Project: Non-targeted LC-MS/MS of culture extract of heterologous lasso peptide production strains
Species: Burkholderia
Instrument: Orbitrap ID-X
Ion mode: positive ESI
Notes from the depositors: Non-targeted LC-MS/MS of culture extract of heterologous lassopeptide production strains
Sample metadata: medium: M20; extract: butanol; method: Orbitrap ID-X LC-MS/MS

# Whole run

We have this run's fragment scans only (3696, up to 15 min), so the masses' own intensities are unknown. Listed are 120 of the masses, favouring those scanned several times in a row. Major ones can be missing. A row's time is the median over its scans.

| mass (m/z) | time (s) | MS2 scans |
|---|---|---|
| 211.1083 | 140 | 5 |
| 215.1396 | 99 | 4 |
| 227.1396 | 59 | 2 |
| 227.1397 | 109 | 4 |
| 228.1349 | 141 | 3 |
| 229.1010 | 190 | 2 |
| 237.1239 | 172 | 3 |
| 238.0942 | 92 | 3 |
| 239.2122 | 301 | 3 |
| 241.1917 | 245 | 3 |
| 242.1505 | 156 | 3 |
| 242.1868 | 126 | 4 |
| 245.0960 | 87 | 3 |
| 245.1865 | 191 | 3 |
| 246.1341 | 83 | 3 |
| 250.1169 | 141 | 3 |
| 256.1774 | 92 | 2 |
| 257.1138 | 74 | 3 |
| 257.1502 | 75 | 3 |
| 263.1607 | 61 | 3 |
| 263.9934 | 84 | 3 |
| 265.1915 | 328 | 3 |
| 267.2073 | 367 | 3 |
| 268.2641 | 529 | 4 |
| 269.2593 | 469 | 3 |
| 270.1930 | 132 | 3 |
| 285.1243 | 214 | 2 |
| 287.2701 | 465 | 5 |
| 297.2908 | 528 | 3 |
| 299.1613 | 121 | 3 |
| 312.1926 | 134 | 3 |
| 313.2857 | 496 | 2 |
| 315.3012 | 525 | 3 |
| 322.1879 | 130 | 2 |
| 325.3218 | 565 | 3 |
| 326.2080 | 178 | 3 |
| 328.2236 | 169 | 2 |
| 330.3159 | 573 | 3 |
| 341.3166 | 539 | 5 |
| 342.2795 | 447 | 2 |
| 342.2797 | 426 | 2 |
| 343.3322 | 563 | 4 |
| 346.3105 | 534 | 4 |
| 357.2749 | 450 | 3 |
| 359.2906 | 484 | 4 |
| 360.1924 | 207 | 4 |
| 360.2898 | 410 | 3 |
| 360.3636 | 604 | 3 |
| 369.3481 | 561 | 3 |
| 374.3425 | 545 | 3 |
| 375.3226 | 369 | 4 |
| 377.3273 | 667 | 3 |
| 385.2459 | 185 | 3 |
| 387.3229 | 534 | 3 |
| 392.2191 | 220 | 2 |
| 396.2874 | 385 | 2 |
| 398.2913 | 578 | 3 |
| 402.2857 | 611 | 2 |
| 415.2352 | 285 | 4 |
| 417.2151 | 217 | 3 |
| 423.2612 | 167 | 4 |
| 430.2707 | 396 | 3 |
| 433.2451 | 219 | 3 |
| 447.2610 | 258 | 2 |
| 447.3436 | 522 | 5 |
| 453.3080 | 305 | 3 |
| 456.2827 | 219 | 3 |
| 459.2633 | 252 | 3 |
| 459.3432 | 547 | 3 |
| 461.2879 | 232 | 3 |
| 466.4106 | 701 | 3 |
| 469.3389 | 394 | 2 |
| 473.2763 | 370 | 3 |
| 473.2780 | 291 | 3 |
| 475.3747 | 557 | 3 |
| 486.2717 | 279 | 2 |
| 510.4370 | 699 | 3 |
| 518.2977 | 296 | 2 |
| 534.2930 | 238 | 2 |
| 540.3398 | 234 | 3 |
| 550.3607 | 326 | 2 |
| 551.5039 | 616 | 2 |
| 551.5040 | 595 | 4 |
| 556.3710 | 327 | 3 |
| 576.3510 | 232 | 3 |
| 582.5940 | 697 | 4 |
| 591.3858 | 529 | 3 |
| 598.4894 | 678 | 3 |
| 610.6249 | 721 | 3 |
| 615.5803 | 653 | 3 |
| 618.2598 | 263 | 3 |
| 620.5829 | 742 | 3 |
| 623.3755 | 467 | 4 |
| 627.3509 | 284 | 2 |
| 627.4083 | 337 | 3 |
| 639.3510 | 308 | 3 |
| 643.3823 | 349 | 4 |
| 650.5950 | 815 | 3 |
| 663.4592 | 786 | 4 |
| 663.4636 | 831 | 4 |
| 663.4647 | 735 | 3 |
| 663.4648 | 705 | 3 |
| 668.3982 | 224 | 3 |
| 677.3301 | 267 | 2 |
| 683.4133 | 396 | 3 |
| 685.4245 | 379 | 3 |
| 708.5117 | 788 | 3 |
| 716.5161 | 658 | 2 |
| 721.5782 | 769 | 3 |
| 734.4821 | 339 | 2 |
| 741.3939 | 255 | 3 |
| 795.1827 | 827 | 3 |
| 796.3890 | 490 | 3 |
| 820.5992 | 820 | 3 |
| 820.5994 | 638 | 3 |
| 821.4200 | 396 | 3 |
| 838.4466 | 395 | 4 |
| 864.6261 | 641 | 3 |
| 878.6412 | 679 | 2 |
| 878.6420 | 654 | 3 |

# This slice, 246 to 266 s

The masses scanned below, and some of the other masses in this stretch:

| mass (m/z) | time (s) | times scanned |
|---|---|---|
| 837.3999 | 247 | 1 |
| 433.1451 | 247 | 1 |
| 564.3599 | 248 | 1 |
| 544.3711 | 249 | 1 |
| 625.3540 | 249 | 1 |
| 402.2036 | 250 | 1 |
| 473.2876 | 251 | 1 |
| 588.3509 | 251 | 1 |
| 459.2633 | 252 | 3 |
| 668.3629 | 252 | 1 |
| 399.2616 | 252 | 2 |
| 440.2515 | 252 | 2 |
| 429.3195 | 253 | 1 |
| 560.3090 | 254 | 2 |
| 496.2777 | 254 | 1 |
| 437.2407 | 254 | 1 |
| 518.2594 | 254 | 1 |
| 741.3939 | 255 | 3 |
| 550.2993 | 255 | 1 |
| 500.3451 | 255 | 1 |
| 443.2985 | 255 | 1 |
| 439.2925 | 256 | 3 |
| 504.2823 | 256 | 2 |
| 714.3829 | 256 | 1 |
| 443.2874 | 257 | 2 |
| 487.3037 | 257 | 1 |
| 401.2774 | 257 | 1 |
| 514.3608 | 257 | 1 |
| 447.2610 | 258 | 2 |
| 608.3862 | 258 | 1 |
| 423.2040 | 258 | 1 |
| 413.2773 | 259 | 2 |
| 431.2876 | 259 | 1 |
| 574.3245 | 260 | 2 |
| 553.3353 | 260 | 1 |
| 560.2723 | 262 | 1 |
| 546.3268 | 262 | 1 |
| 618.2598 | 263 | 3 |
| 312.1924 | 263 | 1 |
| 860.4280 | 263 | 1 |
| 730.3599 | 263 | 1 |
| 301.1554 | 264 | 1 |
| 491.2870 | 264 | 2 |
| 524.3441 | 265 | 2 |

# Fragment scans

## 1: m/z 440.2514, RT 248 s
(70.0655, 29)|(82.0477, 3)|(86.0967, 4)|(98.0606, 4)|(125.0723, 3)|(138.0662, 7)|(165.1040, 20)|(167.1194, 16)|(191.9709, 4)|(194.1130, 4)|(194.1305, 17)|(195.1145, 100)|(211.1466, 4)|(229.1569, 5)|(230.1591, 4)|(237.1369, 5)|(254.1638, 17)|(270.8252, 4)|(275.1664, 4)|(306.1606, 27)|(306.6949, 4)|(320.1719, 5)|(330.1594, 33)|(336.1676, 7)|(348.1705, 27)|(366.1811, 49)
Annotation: The ion is C20H34N5O6+. A better scan would help confirm this.

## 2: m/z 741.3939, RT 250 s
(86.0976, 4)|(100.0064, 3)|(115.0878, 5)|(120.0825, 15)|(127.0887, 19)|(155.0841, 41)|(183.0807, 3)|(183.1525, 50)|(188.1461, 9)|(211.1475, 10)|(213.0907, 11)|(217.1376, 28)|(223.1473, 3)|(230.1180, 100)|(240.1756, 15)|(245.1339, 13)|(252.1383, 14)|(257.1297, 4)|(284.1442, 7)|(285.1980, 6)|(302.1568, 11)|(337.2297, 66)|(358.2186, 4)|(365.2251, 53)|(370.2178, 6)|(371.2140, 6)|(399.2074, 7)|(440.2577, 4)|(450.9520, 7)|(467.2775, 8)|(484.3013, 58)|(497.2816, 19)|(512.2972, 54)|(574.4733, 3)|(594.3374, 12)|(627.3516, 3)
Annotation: C36H53N8O9+; most likely C36H52N8O9 as [M+H]+. No structure assigned.
Peak assignments:
  211.1475 C16H19+
  213.0907 C14H13O2+
  230.1180 C14H16NO2+
  240.1756 C17H22N+
  252.1383 C17H18NO+
  337.2297 C11H29N8O4+
Possible structures for C36H52N8O9 [M+H]+ (probability):
  CCC(C)C(NC(=O)C1CCCN1C(=O)CNC(=O)C1CCCN1C(=O)C(N)Cc1ccccc1)C(=O)N1CCCC1C(=O)NC(CC(N)=O)C(=O)O (0.47)
  something else (0.53)

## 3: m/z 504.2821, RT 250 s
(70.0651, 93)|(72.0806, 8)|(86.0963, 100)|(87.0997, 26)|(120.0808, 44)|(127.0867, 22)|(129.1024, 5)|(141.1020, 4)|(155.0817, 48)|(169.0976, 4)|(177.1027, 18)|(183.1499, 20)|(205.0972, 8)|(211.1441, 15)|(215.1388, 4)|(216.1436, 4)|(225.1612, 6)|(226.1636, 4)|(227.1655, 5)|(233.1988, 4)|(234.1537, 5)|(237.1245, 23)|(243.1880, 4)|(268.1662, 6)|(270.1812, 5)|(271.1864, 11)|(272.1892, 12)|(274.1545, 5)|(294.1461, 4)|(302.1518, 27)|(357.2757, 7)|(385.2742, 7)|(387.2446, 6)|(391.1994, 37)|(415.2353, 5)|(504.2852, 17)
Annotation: Ion formula probably C25H38N5O6+.
Peak assignments:
  70.0651 C4H8N+
  72.0806 C4H10N+
  86.0963 C5H12N+
  120.0808 C8H10N+
  127.0867 C6H11N2O+
  129.1024 C6H13N2O+
  155.0817 C7H11N2O2+
  169.0976 C8H13N2O2+
  177.1027 C10H13N2O+
  183.1499 C10H19N2O+
  205.0972 C11H13N2O2+
  211.1441 C11H19N2O2+
  215.1388 C10H19N2O3+
  237.1245 C12H17N2O3+
  268.1662 C13H22N3O3+
  270.1812 C13H24N3O3+
  272.1892 C17H24N2O+•
  274.1545 C15H20N3O2+
  302.1518 C18H22O4+•
  415.2353 C22H31N4O4+ (loss of C3H7NO2)
  504.2852 C25H38N5O6+ precursor

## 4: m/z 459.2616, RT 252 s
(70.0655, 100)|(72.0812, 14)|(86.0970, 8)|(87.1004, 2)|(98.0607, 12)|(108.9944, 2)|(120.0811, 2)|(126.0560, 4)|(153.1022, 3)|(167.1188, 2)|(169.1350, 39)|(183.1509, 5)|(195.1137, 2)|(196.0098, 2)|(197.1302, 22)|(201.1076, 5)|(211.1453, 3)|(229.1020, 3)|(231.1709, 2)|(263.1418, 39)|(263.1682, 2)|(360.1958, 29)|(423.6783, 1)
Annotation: C24H35N4O5+; most likely C24H34N4O5 as [M+H]+. No structure assigned. Class: Polypeptides.
Peak assignments:
  70.0655 C4H8N+
  72.0812 C4H10N+
  86.0970 C5H12N+
  98.0607 C5H8NO+
  126.0560 C6H8NO2+
  263.1418 C17H17N3+•
  360.1958 C22H24N4O+•
Possible structures for C24H34N4O5 [M+H]+ (probability):
  CC(C)C(N)C(=O)N1CCCC1C(=O)N1CCCC1C(=O)NC(Cc1ccccc1)C(=O)O (in silico) (0.22)
  something else (0.78)

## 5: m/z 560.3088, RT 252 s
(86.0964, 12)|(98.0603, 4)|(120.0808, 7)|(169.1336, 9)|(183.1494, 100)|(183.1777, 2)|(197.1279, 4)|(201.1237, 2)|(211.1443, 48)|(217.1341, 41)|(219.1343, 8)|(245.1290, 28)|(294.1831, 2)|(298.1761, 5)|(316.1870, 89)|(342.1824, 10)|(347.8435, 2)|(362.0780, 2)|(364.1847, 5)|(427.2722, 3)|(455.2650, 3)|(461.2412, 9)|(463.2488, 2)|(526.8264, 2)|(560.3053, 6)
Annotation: C28H42N5O7+; most likely C28H41N5O7 as [M+H]+. No structure assigned. Class: Polypeptides.
Peak assignments:
  86.0964 C5H12N+
  120.0808 C8H10N+
  169.1336 C9H17N2O+
  183.1494 C10H19N2O+
  197.1279 C10H17N2O2+
  211.1443 C11H19N2O2+
  217.1341 C13H17N2O+
  219.1343 C9H19N2O4+
  245.1290 C14H17N2O2+
  298.1761 C14H24N3O4+
  316.1870 C14H26N3O5+
  560.3053 C28H42N5O7+ precursor
Possible structures for C28H41N5O7 [M+H]+ (probability):
  CCC(C)C(NC(=O)C1CCCN1C(=O)C(Cc1ccccc1)NC(=O)C1CCCN1)C(=O)NC(CO)C(=O)O (in silico) (0.13)
  something else (0.87)

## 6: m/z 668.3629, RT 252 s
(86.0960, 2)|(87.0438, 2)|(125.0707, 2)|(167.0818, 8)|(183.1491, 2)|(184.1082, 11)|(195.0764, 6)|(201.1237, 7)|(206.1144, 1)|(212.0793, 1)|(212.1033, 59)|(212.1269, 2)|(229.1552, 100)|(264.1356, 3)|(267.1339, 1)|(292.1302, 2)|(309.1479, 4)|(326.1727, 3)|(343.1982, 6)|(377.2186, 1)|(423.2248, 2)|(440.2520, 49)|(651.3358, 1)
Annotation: C30H50N7O10+; most likely C30H49N7O10 as [M+H]+. No structure assigned.
Peak assignments:
  167.0818 C8H11N2O2+
  184.1082 C8H14N3O2+
  195.0764 C9H11N2O3+
  201.1237 C9H17N2O3+
  212.1033 C9H14N3O3+
  229.1552 C11H21N2O3+
  309.1479 C20H21O3+
  343.1982 C15H27N4O5+

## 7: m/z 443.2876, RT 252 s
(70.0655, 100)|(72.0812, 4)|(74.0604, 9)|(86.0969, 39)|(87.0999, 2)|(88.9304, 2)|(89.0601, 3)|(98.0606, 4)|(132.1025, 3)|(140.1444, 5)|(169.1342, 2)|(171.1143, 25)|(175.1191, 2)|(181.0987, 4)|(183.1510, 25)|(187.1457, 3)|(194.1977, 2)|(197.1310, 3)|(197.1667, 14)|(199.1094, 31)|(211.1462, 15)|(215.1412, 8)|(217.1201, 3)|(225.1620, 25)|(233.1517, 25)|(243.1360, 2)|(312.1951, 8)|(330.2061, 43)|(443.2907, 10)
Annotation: C21H39N4O6+; most likely C21H38N4O6 as [M+H]+. No structure assigned. Class: Polypeptides.
Peak assignments:
  70.0655 C4H8N+
  72.0812 C4H10N+
  74.0604 C3H8NO+
  86.0969 C5H12N+
  98.0606 C5H8NO+
  233.1517 C13H19N3O+•
  312.1951 C20H26NO2+
  330.2061 C20H28NO3+
  443.2907 C21H39N4O6+ precursor

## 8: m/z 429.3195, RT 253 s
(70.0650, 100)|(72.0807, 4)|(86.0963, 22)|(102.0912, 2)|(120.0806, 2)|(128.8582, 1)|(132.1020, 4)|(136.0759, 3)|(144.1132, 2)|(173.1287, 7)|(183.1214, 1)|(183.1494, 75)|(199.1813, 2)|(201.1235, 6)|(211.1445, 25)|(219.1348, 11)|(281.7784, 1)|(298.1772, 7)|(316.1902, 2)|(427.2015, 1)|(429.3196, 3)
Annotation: C20H41N6O4+; most likely C20H40N6O4 as [M+H]+. No structure assigned. A better scan would help confirm this.
Peak assignments:
  70.0650 C4H8N+
  86.0963 C5H12N+
  173.1287 C8H17N2O2+
  183.1494 C10H19N2O+
  201.1235 C9H17N2O3+
  211.1445 C11H19N2O2+
  298.1772 C14H24N3O4+
  429.3196 C20H41N6O4+ precursor
Possible structures for C20H40N6O4 [M+H]+ (probability):
  Acetyl-leucyl-leucyl-argininol, CC(=O)NC(CC(C)C)C(=O)NC(CC(C)C)C(=O)NC(CO)CCCNC(=N)N (0.17)
  Acetyl-leucyl-isoleucyl-argininol, CCC(C)C(NC(=O)C(CC(C)C)NC(C)=O)C(=O)NC(CO)CCCNC(=N)N (0.09)
  something else (0.74)

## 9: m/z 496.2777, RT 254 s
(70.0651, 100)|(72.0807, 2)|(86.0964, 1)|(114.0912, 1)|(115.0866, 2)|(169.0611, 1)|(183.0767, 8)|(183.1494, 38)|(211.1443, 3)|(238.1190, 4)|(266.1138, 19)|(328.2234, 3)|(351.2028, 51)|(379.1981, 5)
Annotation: C23H38N5O7+; most likely C23H37N5O7 as [M+H]+. No structure assigned.
Peak assignments:
  70.0651 C4H8N+
  183.0767 C8H11N2O3+
  183.1494 C10H19N2O+
  266.1138 C12H16N3O4+
  351.2028 C17H27N4O4+
  379.1981 C18H27N4O5+
Possible structures for C23H37N5O7 [M+H]+ (probability):
  CCC(C)C(NC(=O)C1CCCN1C(=O)CNC(=O)C1CCC(=O)N1)C(=O)NC(C(=O)O)C(C)C (in silico) (0.08)
  CC(C)CC(NC(=O)C1CCCN1C(=O)CNC(=O)C1CCC(=O)N1)C(=O)NC(C(=O)O)C(C)C (in silico) (0.06)
  something else (0.86)

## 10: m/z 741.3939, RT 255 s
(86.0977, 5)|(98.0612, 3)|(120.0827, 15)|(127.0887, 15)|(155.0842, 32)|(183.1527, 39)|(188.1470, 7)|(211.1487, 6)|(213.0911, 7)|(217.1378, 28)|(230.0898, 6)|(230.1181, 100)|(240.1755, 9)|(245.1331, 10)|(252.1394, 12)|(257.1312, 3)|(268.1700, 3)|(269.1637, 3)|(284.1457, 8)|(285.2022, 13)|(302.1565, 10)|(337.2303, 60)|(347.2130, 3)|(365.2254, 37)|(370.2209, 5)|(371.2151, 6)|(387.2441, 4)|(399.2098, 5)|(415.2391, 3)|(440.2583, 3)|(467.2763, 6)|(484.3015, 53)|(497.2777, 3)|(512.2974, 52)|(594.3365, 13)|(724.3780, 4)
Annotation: C36H53N8O9+; most likely C36H52N8O9 as [M+H]+. No structure assigned.
Peak assignments:
  211.1487 C16H19+
  213.0911 C14H13O2+
  230.1181 C14H16NO2+
  240.1755 C17H22N+
  245.1331 C19H17+
  252.1394 C17H18NO+
  285.2022 C12H25N6O2+
  337.2303 C11H29N8O4+
  594.3365 C30H48N3O9+
Possible structures for C36H52N8O9 [M+H]+ (probability):
  CCC(C)C(NC(=O)C1CCCN1C(=O)CNC(=O)C1CCCN1C(=O)C(N)Cc1ccccc1)C(=O)N1CCCC1C(=O)NC(CC(N)=O)C(=O)O (0.47)
  something else (0.53)

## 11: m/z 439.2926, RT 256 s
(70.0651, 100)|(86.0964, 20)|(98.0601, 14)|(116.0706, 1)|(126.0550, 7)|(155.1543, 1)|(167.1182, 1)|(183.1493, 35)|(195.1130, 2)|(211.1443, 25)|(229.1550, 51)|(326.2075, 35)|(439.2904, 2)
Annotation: C22H39N4O5+; most likely C22H38N4O5 as [M+H]+. No structure assigned.
Peak assignments:
  70.0651 C4H8N+
  86.0964 C5H12N+
  98.0601 C5H8NO+
  126.0550 C6H8NO2+
  183.1493 C10H19N2O+
  211.1443 C11H19N2O2+
  229.1550 C11H21N2O3+
  326.2075 C16H28N3O4+
  439.2904 C22H39N4O5+ precursor
Possible structures for C22H38N4O5 [M+H]+ (probability):
  CC(C)CC(N)C(=O)N1CCCC1C(=O)N1CCCC1C(=O)NC(CC(C)C)C(=O)O (0.04)
  CCC(C)C(NC(=O)C1CCCN1C(=O)C1CCCN1C(=O)C(N)CC(C)C)C(=O)O (in silico) (0.04)
  CCC(C)C(N)C(=O)N1CCCC1C(=O)N1CCCC1C(=O)NC(C(=O)O)C(C)CC (in silico) (0.03)
  CCC(C)C(N)C(=O)N1CCCC1C(=O)N1CCCC1C(=O)NC(CC(C)C)C(=O)O (in silico) (0.03)
  something else (0.86)

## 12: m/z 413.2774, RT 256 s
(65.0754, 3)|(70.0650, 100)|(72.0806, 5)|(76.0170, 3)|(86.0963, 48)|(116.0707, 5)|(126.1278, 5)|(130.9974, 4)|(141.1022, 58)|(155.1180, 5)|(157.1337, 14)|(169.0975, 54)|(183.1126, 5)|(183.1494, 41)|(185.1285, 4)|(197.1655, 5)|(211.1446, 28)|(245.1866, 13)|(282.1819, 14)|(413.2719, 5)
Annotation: C20H37N4O5+; most likely C20H36N4O5 as [M+H]+. No structure assigned.
Peak assignments:
  70.0650 C4H8N+
  72.0806 C4H10N+
  86.0963 C5H12N+
  116.0707 C5H10NO2+
  126.1278 C8H16N+
  141.1022 C7H13N2O+
  155.1180 C8H15N2O+
  157.1337 C8H17N2O+
  169.0975 C8H13N2O2+
  183.1126 C9H15N2O2+
  183.1494 C10H19N2O+
  197.1655 C11H21N2O+
  211.1446 C11H19N2O2+
  245.1866 C12H25N2O3+
  282.1819 C14H24N3O3+
  413.2719 C20H37N4O5+ precursor

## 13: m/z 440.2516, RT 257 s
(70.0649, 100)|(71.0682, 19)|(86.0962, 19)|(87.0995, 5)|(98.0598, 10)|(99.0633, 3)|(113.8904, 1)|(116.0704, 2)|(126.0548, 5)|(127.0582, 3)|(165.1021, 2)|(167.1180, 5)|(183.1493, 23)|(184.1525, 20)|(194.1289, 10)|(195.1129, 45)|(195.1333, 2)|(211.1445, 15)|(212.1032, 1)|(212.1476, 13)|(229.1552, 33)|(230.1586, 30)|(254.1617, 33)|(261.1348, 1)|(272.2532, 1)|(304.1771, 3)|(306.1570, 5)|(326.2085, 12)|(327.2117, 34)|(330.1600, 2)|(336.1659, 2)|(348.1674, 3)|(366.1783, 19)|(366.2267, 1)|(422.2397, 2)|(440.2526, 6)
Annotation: C20H34N5O6+; most likely C20H33N5O6 as [M+H]+. No structure assigned.
Peak assignments:
  70.0649 C4H8N+
  86.0962 C5H12N+
  98.0598 C5H8NO+
  126.0548 C6H8NO2+
  167.1180 C9H15N2O+
  183.1493 C10H19N2O+
  194.1289 C10H16N3O+
  195.1129 C10H15N2O2+
  211.1445 C11H19N2O2+
  229.1552 C11H21N2O3+
  254.1617 C11H20N5O2+
  306.1570 C14H20N5O3+
  326.2085 C16H28N3O4+
  366.1783 C16H24N5O5+ (loss of C4H10O)
  440.2526 C20H34N5O6+ precursor

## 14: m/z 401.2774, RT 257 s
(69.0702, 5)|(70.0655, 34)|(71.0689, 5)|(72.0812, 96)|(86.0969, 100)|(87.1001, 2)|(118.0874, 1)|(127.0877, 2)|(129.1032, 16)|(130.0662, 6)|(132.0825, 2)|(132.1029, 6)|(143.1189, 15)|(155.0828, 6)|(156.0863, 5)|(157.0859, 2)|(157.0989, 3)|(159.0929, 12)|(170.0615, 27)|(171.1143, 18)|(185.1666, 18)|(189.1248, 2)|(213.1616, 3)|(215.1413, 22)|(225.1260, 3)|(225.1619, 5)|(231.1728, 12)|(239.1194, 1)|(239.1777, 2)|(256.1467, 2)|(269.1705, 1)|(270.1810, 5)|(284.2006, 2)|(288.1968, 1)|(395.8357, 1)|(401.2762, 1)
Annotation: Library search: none. No formula scored well. Low-mass fragments fit 86.0969 C5H12N+, 72.0812 C4H10N+, 70.0655 C4H8N+.

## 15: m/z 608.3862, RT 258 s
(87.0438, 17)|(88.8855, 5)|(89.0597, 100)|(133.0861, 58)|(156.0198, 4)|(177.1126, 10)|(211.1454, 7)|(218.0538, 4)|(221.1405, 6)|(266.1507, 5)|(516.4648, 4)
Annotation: Best structure, with high confidence: HO-PEG13-OH, OCCOCCOCCOCCOCCOCCOCCOCCOCCOCCOCCOCCOCCO (C26H54O14, [M+NH4]+).
Peak assignments:
  87.0438 C4H7O2+
  89.0597 C4H9O2+
  133.0861 C6H13O3+
  177.1126 C8H17O4+
Possible structures for C26H54O14 [M+NH4]+ (probability):
  HO-PEG13-OH, OCCOCCOCCOCCOCCOCCOCCOCCOCCOCCOCCOCCOCCO (0.96)
  something else (0.04)

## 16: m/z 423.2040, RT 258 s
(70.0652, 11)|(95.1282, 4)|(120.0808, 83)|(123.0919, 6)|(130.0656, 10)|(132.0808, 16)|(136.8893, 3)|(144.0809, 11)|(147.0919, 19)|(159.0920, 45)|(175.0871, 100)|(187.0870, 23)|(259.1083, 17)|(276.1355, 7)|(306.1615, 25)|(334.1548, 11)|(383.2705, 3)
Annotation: Likely Phe-Trp-Ala, CC(NC(=O)C(Cc1c[nH]c2ccccc12)NC(=O)C(N)Cc1ccccc1)C(=O)O or a close isomer (C23H26N4O4, [M+H]+).
Peak assignments:
  70.0652 C4H8N+
  120.0808 C8H10N+
  123.0919 C7H11N2+
  130.0656 C9H8N+
  132.0808 C9H10N+
  144.0809 C10H10N+
  147.0919 C9H11N2+
  159.0920 C10H11N2+
  175.0871 C10H11N2O+
  187.0870 C11H11N2O+
  259.1083 C14H15N2O3+
  334.1548 C20H20N3O2+ (loss of C3H7NO2)

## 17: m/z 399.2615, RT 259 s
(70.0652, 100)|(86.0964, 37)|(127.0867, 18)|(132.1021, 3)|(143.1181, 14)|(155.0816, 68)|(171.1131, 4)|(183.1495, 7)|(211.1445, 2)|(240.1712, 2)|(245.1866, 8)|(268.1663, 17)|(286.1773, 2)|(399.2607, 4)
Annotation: C19H35N4O5+; most likely C19H34N4O5 as [M+H]+. No structure assigned.
Peak assignments:
  70.0652 C4H8N+
  86.0964 C5H12N+
  127.0867 C6H11N2O+
  143.1181 C7H15N2O+
  155.0816 C7H11N2O2+
  183.1495 C10H19N2O+
  245.1866 C12H25N2O3+
  268.1663 C13H22N3O3+
  399.2607 C19H35N4O5+ precursor

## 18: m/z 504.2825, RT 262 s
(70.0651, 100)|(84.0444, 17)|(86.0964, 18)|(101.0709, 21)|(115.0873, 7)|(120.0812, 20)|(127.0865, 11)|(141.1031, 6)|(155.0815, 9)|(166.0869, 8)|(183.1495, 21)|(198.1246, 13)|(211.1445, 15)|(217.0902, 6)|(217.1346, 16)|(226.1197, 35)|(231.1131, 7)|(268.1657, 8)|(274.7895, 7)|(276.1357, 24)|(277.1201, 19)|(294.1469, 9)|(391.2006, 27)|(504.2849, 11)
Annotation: C25H38N5O6+; most likely C25H37N5O6 as [M+H]+. No structure assigned.
Peak assignments:
  70.0651 C4H8N+
  84.0444 C4H6NO+
  86.0964 C5H12N+
  101.0709 C4H9N2O+
  115.0873 C5H11N2O+
  120.0812 C8H10N+
  127.0865 C6H11N2O+
  141.1031 C7H13N2O+
  155.0815 C7H11N2O2+
  166.0869 C9H12NO2+
  183.1495 C10H19N2O+
  198.1246 C9H16N3O2+
  211.1445 C11H19N2O2+
  217.1346 C13H17N2O+
  231.1131 C13H15N2O2+
  268.1657 C13H22N3O3+
  277.1201 C17H15N3O+•
  504.2849 C25H38N5O6+ precursor

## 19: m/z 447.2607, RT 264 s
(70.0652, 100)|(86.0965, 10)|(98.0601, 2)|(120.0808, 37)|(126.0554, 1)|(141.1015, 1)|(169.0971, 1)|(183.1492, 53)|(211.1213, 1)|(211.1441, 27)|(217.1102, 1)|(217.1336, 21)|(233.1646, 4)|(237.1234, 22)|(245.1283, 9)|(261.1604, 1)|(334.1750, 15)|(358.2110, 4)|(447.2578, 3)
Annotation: C23H35N4O5+; most likely C23H34N4O5 as [M+H]+. No structure assigned. Class: Polypeptides.
Peak assignments:
  70.0652 C4H8N+
  86.0965 C5H12N+
  120.0808 C8H10N+
  183.1492 C10H19N2O+
  211.1441 C11H19N2O2+
  217.1336 C13H17N2O+
  237.1234 C12H17N2O3+
  245.1283 C14H17N2O2+
  334.1750 C17H24N3O4+
  358.2110 C20H28N3O3+ (loss of C3H7NO2)
  447.2578 C23H35N4O5+ precursor
Possible structures for C23H34N4O5 [M+H]+ (probability):
  CC(C)CC(NC(=O)C1CCCN1C(=O)C(N)Cc1ccccc1)C(=O)NC(C)C(=O)O (in silico) (0.15)
  CCC(C)C(NC(=O)C1CCCN1C(=O)C(N)Cc1ccccc1)C(=O)NC(C)C(=O)O (in silico) (0.05)
  something else (0.80)

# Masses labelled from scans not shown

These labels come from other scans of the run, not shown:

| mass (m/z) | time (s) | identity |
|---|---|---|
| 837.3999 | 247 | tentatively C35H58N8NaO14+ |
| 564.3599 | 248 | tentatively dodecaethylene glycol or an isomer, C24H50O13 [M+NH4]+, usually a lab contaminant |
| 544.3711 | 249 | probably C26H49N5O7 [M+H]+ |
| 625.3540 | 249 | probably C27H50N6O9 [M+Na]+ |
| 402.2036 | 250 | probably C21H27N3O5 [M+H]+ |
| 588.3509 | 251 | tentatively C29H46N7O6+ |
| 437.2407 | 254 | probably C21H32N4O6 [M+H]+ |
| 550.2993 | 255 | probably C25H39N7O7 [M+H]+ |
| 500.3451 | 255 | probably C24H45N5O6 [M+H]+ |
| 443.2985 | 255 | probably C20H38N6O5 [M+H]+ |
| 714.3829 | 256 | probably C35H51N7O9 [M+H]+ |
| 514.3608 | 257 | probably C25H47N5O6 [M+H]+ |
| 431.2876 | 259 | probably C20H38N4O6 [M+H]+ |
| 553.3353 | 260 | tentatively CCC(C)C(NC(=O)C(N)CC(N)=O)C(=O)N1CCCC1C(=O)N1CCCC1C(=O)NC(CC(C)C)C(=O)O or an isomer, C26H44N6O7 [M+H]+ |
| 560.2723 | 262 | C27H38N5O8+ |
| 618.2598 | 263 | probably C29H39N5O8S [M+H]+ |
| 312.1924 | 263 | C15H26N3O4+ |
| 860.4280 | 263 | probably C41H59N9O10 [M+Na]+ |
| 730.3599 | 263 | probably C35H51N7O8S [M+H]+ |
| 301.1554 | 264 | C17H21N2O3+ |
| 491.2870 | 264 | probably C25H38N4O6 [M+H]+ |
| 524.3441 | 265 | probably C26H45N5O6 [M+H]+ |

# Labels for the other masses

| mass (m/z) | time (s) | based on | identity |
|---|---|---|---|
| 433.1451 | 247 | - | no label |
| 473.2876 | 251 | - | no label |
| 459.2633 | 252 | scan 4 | probably C24H34N4O5 [M+H]+ |
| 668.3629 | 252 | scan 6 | probably C30H49N7O10 [M+H]+ |
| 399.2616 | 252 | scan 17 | probably C19H34N4O5 [M+H]+ |
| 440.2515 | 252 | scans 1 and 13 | probably C20H33N5O6 [M+H]+ |
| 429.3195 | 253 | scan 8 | probably C20H40N6O4 [M+H]+ |
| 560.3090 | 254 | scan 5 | probably C28H41N5O7 [M+H]+ |
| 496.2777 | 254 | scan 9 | probably C23H37N5O7 [M+H]+ |
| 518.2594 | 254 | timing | probably [M+Na]+ of the molecule that gives 496.2777 (C23H37N5O7) |
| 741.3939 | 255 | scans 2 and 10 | probably C36H52N8O9 [M+H]+ |
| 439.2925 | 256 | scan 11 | probably C22H38N4O5 [M+H]+ |
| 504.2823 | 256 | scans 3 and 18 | probably C25H37N5O6 [M+H]+ |
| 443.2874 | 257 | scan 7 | probably C21H38N4O6 [M+H]+ |
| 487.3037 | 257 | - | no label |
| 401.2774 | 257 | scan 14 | no label |
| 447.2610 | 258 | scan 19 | probably C23H34N4O5 [M+H]+ |
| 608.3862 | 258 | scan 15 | HO-PEG13-OH, C26H54O14 [M+NH4]+, usually a lab contaminant |
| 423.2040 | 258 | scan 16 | likely Phe-Trp-Ala or an isomer, C23H26N4O4 [M+H]+ |
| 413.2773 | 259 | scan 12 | probably C20H36N4O5 [M+H]+ |
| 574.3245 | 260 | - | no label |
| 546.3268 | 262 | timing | probably [M+Na]+ of the molecule that gives 524.3441 (C26H45N5O6) |

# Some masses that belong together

- At 254 s, 2 masses probably come from one molecule, C23H37N5O7: 496.2777 [M+H]+ and 518.2594 [M+Na]+.
- At 265 s, 2 masses probably come from one molecule, C26H45N5O6: 524.3441 [M+H]+ and 546.3268 [M+Na]+.